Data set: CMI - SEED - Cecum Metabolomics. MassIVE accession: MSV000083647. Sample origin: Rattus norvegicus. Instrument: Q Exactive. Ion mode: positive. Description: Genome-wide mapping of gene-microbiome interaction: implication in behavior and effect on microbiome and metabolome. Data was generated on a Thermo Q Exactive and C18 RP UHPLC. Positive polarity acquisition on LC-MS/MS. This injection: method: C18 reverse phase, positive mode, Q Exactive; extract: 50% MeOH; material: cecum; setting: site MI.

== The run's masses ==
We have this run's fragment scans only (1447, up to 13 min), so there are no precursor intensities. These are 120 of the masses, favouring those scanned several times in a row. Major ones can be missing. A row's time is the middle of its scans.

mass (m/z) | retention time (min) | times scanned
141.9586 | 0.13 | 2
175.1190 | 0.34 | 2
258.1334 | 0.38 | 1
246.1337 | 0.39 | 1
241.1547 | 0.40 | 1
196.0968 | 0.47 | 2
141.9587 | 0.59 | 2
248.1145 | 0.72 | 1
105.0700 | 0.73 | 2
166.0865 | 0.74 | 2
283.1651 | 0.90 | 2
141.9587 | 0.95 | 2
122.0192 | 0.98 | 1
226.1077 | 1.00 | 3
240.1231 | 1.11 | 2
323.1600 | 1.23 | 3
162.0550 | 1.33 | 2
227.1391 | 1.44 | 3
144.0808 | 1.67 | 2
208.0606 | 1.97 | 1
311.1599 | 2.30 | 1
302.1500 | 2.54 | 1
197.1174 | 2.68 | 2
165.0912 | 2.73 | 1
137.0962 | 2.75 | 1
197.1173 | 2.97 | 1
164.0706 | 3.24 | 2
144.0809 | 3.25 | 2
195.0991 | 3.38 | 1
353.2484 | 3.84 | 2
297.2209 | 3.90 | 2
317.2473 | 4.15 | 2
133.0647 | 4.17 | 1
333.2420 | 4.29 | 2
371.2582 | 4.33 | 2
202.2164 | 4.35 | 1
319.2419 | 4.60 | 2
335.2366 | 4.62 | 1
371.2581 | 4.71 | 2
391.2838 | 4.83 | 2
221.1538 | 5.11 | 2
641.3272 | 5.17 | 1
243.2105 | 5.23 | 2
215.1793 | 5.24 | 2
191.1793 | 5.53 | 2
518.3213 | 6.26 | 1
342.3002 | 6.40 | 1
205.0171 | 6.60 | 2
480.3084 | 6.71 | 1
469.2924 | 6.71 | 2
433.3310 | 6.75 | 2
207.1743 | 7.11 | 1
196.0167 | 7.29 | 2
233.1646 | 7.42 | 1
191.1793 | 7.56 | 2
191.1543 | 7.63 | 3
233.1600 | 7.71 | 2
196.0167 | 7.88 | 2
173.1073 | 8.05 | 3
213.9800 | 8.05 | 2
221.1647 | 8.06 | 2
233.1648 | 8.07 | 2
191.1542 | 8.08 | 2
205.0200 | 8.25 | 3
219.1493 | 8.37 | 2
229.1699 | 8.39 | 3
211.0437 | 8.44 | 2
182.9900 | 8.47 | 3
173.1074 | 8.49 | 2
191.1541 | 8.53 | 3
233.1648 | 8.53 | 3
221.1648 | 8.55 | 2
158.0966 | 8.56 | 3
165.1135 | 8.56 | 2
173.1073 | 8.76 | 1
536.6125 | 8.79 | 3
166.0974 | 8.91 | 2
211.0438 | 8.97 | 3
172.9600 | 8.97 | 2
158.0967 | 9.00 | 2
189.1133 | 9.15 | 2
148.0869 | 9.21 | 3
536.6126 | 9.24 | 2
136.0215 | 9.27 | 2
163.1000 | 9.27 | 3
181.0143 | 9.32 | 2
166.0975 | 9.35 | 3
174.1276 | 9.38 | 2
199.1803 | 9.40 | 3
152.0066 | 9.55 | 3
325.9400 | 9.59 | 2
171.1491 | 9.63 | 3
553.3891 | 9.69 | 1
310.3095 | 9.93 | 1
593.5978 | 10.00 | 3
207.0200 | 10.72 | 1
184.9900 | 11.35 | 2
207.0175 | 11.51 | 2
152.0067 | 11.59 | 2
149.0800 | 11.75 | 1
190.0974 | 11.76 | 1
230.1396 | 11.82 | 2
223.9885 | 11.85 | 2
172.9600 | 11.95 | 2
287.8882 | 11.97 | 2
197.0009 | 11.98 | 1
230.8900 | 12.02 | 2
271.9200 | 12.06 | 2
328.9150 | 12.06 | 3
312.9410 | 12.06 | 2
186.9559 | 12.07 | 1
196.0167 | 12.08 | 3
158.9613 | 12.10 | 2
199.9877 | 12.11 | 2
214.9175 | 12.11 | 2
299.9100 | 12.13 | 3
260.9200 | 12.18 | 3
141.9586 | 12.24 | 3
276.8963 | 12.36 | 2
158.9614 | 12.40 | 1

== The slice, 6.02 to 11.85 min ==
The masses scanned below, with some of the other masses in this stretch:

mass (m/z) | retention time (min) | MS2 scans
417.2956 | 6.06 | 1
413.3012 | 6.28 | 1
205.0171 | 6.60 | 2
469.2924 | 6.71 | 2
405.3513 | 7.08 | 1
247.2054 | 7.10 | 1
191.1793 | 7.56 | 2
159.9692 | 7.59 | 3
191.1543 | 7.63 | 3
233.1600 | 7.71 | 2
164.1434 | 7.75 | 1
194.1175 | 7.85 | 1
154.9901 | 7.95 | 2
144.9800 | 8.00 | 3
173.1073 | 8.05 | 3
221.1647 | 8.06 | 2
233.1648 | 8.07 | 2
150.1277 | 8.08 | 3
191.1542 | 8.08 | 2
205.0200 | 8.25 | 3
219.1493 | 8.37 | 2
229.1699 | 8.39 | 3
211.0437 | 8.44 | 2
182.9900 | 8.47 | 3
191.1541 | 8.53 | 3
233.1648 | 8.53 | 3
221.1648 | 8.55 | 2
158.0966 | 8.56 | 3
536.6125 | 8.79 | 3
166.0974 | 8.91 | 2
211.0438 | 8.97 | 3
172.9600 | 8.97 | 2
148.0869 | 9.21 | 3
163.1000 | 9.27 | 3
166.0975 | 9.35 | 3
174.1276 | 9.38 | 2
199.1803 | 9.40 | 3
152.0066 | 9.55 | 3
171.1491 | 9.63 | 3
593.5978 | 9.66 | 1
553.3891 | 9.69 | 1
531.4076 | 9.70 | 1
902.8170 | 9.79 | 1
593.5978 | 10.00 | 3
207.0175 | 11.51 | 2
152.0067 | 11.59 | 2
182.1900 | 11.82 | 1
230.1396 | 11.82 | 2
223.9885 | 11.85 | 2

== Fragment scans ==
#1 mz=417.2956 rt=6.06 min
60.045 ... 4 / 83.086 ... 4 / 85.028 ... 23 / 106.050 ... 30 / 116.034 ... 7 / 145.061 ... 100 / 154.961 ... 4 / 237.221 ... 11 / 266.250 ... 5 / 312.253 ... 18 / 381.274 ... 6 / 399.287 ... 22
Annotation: Ion C21H41N2O6+, likely [M+H]+ of C21H40N2O6; structure open. (p = 0.95). Class: Carboxylic acids and derivatives.
Structure candidates for C21H40N2O6 [M+H]+, most likely first:
- CCCCCCCCCCCCCC(O)CC(=O)NCC(=O)NC(CO)C(=O)O (in silico) (15%)
- CC(C)CCCCCCCCCCC(O)CC(=O)NCC(=O)NC(CO)C(=O)O (in silico) (6%)
- none of these (79%)
Peak formulas, by exact mass:
- 381.274: C21H37N2O4+ loss of 2 H2O
- 312.253: C18H34NO3+ loss of C3H7NO3
- 237.221: C16H29O+ loss of C5H12N2O5
- 145.061: C5H9N2O3+
- 116.034: C4H6NO3+
- 106.050: C3H8NO3+
- 85.028: C4H5O2+
- 83.086: C6H11+
- 60.045: C2H6NO+

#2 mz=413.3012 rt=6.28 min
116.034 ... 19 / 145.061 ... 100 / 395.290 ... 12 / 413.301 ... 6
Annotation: Ion C22H41N2O5+; neutral C22H40N2O5, RDBE 4; structure open.
Peak formulas, by exact mass:
- 413.301: C22H41N2O5+ precursor
- 395.290: C22H39N2O4+ loss of H2O
- 145.061: C5H9N2O3+
- 116.034: C4H6NO3+

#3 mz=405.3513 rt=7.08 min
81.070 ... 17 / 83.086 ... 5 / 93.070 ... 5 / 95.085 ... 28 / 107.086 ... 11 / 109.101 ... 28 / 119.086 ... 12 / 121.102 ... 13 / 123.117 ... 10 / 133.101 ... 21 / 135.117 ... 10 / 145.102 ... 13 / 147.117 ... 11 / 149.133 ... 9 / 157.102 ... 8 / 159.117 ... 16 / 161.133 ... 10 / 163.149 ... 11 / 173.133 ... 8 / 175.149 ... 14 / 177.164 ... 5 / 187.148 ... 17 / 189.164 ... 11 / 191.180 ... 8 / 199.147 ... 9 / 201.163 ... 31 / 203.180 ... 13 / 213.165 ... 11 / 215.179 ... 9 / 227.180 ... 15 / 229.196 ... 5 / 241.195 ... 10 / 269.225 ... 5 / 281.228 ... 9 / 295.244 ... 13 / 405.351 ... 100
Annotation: Composition C30H45+; not identified further. (p = 0.98).
Structure candidates for C30H48O2 [M+H-2H2O]+, most likely first:
- Ganodermadiol, CC(=CCCC(C)C1CCC2(C)C3=CCC4C(C)(CCC(O)C4(C)C)C3=CCC12C)CO (11%)
- none of these (89%)
Peak formulas, by exact mass:
- 405.351: C30H45+ precursor
- 269.225: C20H29+ loss of C10H16
- 241.195: C18H25+ loss of C12H20
- 229.196: C17H25+ loss of C13H20
- 227.180: C17H23+ loss of C13H22
- 215.179: C16H23+ loss of C14H22
- 203.180: C15H23+
- 201.163: C15H21+
- 199.147: C15H19+
- 191.180: C14H23+
- 189.164: C14H21+
- 187.148: C14H19+
- 177.164: C13H21+
- 175.149: C13H19+
- 173.133: C13H17+
- 163.149: C12H19+
- 161.133: C12H17+
- 159.117: C12H15+
- 149.133: C11H17+
- 147.117: C11H15+
- 145.102: C11H13+
- 135.117: C10H15+
- 133.101: C10H13+
- 123.117: C9H15+
- 121.102: C9H13+
- 119.086: C9H11+
- 109.101: C8H13+
- 107.086: C8H11+
- 95.085: C7H11+
- 93.070: C7H9+
- 83.086: C6H11+
- 81.070: C6H9+

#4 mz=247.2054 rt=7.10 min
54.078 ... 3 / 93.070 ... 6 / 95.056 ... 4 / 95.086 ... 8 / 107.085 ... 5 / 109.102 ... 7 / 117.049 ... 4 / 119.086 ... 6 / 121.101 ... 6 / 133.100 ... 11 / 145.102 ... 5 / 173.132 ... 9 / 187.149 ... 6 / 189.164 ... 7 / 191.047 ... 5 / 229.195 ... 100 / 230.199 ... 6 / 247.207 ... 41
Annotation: Composition C17H27O+; not identified further. (p = 1.00).
Peak formulas, by exact mass:
- 247.207: C17H27O+ precursor
- 229.195: C17H25+ loss of H2O
- 189.164: C14H21+ loss of C3H6O
- 187.149: C14H19+ loss of C3H8O
- 173.132: C13H17+ loss of C4H10O
- 145.102: C11H13+ loss of C6H14O
- 133.100: C10H13+ loss of C7H14O
- 121.101: C9H13+ loss of C8H14O
- 119.086: C9H11+ loss of C8H16O
- 109.102: C8H13+ loss of C9H14O
- 107.085: C8H11+ loss of C9H16O
- 95.086: C7H11+ loss of C10H16O
- 93.070: C7H9+ loss of C10H18O

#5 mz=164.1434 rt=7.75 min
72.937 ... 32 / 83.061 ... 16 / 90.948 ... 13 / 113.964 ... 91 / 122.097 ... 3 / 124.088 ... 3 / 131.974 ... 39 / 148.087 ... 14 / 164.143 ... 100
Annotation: Likely inorganic or metal-containing ion. (p = 0.80)

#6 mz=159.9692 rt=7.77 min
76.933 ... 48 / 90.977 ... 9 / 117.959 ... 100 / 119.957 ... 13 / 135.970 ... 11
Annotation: Likely inorganic or metal-containing ion. (p = 0.80)

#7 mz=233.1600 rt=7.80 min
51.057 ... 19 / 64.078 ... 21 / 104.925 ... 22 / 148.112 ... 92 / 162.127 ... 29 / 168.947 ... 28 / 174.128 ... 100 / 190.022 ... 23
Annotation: No formula scored well. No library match.

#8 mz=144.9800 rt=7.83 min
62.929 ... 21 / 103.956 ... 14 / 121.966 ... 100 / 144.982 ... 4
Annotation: Likely inorganic or metal-containing ion. A better scan would help confirm this. (p = 0.78)

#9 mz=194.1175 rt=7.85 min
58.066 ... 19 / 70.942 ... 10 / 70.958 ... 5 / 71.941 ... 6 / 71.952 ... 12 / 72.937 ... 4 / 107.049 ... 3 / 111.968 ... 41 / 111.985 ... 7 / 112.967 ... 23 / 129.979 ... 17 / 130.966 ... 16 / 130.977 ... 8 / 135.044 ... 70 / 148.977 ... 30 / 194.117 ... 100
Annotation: Ion C11H16NO2+, likely [M]+ of C11H16NO2; structure open.

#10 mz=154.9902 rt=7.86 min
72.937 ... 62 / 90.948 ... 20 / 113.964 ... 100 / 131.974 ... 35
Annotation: Likely inorganic or metal-containing ion. (p = 0.80)

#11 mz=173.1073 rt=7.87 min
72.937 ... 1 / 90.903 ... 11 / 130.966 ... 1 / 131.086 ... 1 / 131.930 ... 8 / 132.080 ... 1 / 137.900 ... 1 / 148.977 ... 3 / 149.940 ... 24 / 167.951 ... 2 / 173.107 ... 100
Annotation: Likely inorganic or metal-containing ion. (p = 0.80)

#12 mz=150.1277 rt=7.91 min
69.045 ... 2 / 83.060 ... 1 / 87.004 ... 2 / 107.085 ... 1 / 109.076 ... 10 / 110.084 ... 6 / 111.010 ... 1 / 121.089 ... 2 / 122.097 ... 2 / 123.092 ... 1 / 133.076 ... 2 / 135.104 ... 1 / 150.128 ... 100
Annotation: Composition C10H16N+; not identified further.

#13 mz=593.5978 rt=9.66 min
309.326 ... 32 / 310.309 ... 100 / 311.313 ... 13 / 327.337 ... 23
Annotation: Likely CCCCCCCCCCCCCCCCCC(=O)NCCNC(=O)CCCCCCCCCCCCCCCCC or a close isomer (C38H76N2O2, [M+H]+). (p = 0.75). Class: Fatty Acyls.
Peak formulas, by exact mass:
- 327.337: C20H43N2O+
- 310.309: C20H40NO+
- 309.326: C20H41N2+

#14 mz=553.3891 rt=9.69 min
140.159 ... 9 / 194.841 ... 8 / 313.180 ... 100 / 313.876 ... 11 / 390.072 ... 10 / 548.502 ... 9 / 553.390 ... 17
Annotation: Likely CCCCCCCCCCCCOC(=O)CCSCCC(=O)OCCCCCCC(O)CCCCC or a close isomer (C30H58O5S, [M+Na]+). (p = 0.81). Class: Carboxylic acids and derivatives. Another ion of the same compound would help confirm this.
Peak formulas, by exact mass:
- 553.390: C30H58NaO5S+ precursor
- 313.180: C15H30NaO3S+

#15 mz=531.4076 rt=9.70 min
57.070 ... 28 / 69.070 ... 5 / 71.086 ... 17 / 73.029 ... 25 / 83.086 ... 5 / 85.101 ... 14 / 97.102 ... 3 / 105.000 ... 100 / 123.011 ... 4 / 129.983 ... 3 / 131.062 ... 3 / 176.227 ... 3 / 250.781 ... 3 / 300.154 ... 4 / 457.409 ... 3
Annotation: Elutes with scan 14, and the two masses fit one molecule, C30H58O5S, as [M+Na]+ there and [M+H]+ here. Likely CCCCCCCCCCCCOC(=O)CCSCCC(=O)OCCCCCCC(O)CCCCC or a close isomer (C30H58O5S, [M+H]+). (p = 0.84). Class: Carboxylic acids and derivatives.
Peak formulas, by exact mass:
- 105.000: C3H5O2S+
- 85.101: C6H13+
- 83.086: C6H11+
- 73.029: C3H5O2+
- 71.086: C5H11+
- 69.070: C5H9+
- 57.070: C4H9+

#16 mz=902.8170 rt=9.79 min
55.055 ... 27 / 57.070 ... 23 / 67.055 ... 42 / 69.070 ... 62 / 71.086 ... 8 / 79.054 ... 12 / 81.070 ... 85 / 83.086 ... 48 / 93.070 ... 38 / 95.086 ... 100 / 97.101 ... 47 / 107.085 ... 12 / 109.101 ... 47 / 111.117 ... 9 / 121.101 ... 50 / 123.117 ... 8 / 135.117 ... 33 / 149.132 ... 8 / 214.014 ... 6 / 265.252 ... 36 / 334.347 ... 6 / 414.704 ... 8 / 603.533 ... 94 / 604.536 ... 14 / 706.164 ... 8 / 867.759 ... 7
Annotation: triacylglycerol; TG 54:3; C57H104O6; [M+NH4]+.
Peak formulas, by exact mass:
- 603.533: C39H71O4+
- 334.347: C23H44N+
- 265.252: C18H33O+
- 149.132: C11H17+
- 135.117: C10H15+
- 123.117: C9H15+
- 121.101: C9H13+
- 111.117: C8H15+
- 109.101: C8H13+
- 107.085: C8H11+
- 97.101: C7H13+
- 95.086: C7H11+
- 93.070: C7H9+
- 83.086: C6H11+
- 81.070: C6H9+
- 79.054: C6H7+
- 71.086: C5H11+
- 69.070: C5H9+
- 67.055: C5H7+
- 57.070: C4H9+
- 55.055: C4H7+

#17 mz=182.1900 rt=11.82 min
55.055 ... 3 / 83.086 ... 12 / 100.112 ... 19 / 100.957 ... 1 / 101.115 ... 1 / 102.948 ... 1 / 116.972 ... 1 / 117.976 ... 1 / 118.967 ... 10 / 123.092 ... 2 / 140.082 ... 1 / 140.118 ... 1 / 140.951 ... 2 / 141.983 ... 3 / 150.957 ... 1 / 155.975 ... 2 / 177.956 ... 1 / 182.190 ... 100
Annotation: Composition C12H24N+; not identified further. (p = 1.00). Class: Organonitrogen compounds.
Peak formulas, by exact mass:
- 182.190: C12H24N+ precursor
- 100.112: C6H14N+ loss of C6H10
- 83.086: C6H11+ loss of C6H13N
- 55.055: C4H7+ loss of C8H17N

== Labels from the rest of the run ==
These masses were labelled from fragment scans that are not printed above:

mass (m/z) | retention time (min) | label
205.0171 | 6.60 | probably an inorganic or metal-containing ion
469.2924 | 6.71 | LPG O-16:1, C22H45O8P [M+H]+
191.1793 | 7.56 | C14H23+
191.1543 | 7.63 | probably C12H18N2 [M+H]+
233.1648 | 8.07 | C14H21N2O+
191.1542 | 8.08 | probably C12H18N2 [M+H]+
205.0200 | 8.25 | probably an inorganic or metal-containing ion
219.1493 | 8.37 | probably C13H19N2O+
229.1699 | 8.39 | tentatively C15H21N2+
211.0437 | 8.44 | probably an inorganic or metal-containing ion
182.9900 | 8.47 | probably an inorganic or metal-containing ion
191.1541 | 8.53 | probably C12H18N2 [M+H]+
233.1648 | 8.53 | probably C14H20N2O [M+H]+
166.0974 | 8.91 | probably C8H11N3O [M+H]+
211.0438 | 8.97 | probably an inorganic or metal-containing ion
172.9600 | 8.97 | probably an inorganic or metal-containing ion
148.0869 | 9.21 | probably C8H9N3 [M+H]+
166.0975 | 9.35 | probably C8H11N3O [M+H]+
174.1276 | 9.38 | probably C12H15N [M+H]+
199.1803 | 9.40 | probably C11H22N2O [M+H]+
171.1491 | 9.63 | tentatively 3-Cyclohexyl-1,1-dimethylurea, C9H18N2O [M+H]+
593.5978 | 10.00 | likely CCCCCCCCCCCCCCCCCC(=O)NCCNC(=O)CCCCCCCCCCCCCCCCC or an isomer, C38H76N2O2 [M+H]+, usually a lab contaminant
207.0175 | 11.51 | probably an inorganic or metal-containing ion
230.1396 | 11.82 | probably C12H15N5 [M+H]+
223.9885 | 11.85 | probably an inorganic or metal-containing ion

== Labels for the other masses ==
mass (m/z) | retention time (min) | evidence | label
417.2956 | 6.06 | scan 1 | probably C21H40N2O6 [M+H]+
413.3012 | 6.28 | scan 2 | C22H41N2O5+
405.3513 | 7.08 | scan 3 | C30H45+
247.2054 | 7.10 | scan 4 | C17H27O+
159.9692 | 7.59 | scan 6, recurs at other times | probably an inorganic or metal-containing ion (perhaps background, or a peak's tail)
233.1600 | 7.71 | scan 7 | unassigned
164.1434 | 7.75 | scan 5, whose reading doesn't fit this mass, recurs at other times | unassigned (perhaps background, or a peak's tail)
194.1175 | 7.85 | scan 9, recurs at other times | probably C11H16NO2 [M]+ (perhaps background, or a peak's tail)
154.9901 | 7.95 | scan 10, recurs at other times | probably an inorganic or metal-containing ion (perhaps background, or a peak's tail)
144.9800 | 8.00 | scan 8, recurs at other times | probably an inorganic or metal-containing ion (perhaps background, or a peak's tail)
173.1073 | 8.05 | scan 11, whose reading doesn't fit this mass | unassigned
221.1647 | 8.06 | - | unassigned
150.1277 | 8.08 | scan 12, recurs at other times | probably C10H16N+ (perhaps background, or a peak's tail)
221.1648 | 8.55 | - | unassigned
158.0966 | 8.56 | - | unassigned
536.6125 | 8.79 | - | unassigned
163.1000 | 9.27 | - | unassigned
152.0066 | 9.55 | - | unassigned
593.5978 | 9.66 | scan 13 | likely CCCCCCCCCCCCCCCCCC(=O)NCCNC(=O)CCCCCCCCCCCCCCCCC or an isomer, C38H76N2O2 [M+H]+, usually a lab contaminant
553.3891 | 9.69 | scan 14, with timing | probably [M+Na]+ of the molecule that gives 531.4076 (likely CCCCCCCCCCCCOC(=O)CCSCCC(=O)OCCCCCCC(O)CCCCC or an isomer), usually a lab contaminant
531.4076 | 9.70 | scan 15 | likely CCCCCCCCCCCCOC(=O)CCSCCC(=O)OCCCCCCC(O)CCCCC or an isomer, C30H58O5S [M+H]+, usually a lab contaminant
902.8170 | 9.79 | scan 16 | TG 54:3, C57H104O6 [M+NH4]+
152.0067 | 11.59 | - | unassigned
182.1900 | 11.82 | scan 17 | C12H24N+

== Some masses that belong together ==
- At 9.70 min, 2 masses probably come from one molecule, likely CCCCCCCCCCCCOC(=O)CCSCCC(=O)OCCCCCCC(O)CCCCC or an isomer (C30H58O5S), usually a lab contaminant: 531.4076 [M+H]+ and 553.3891 [M+Na]+.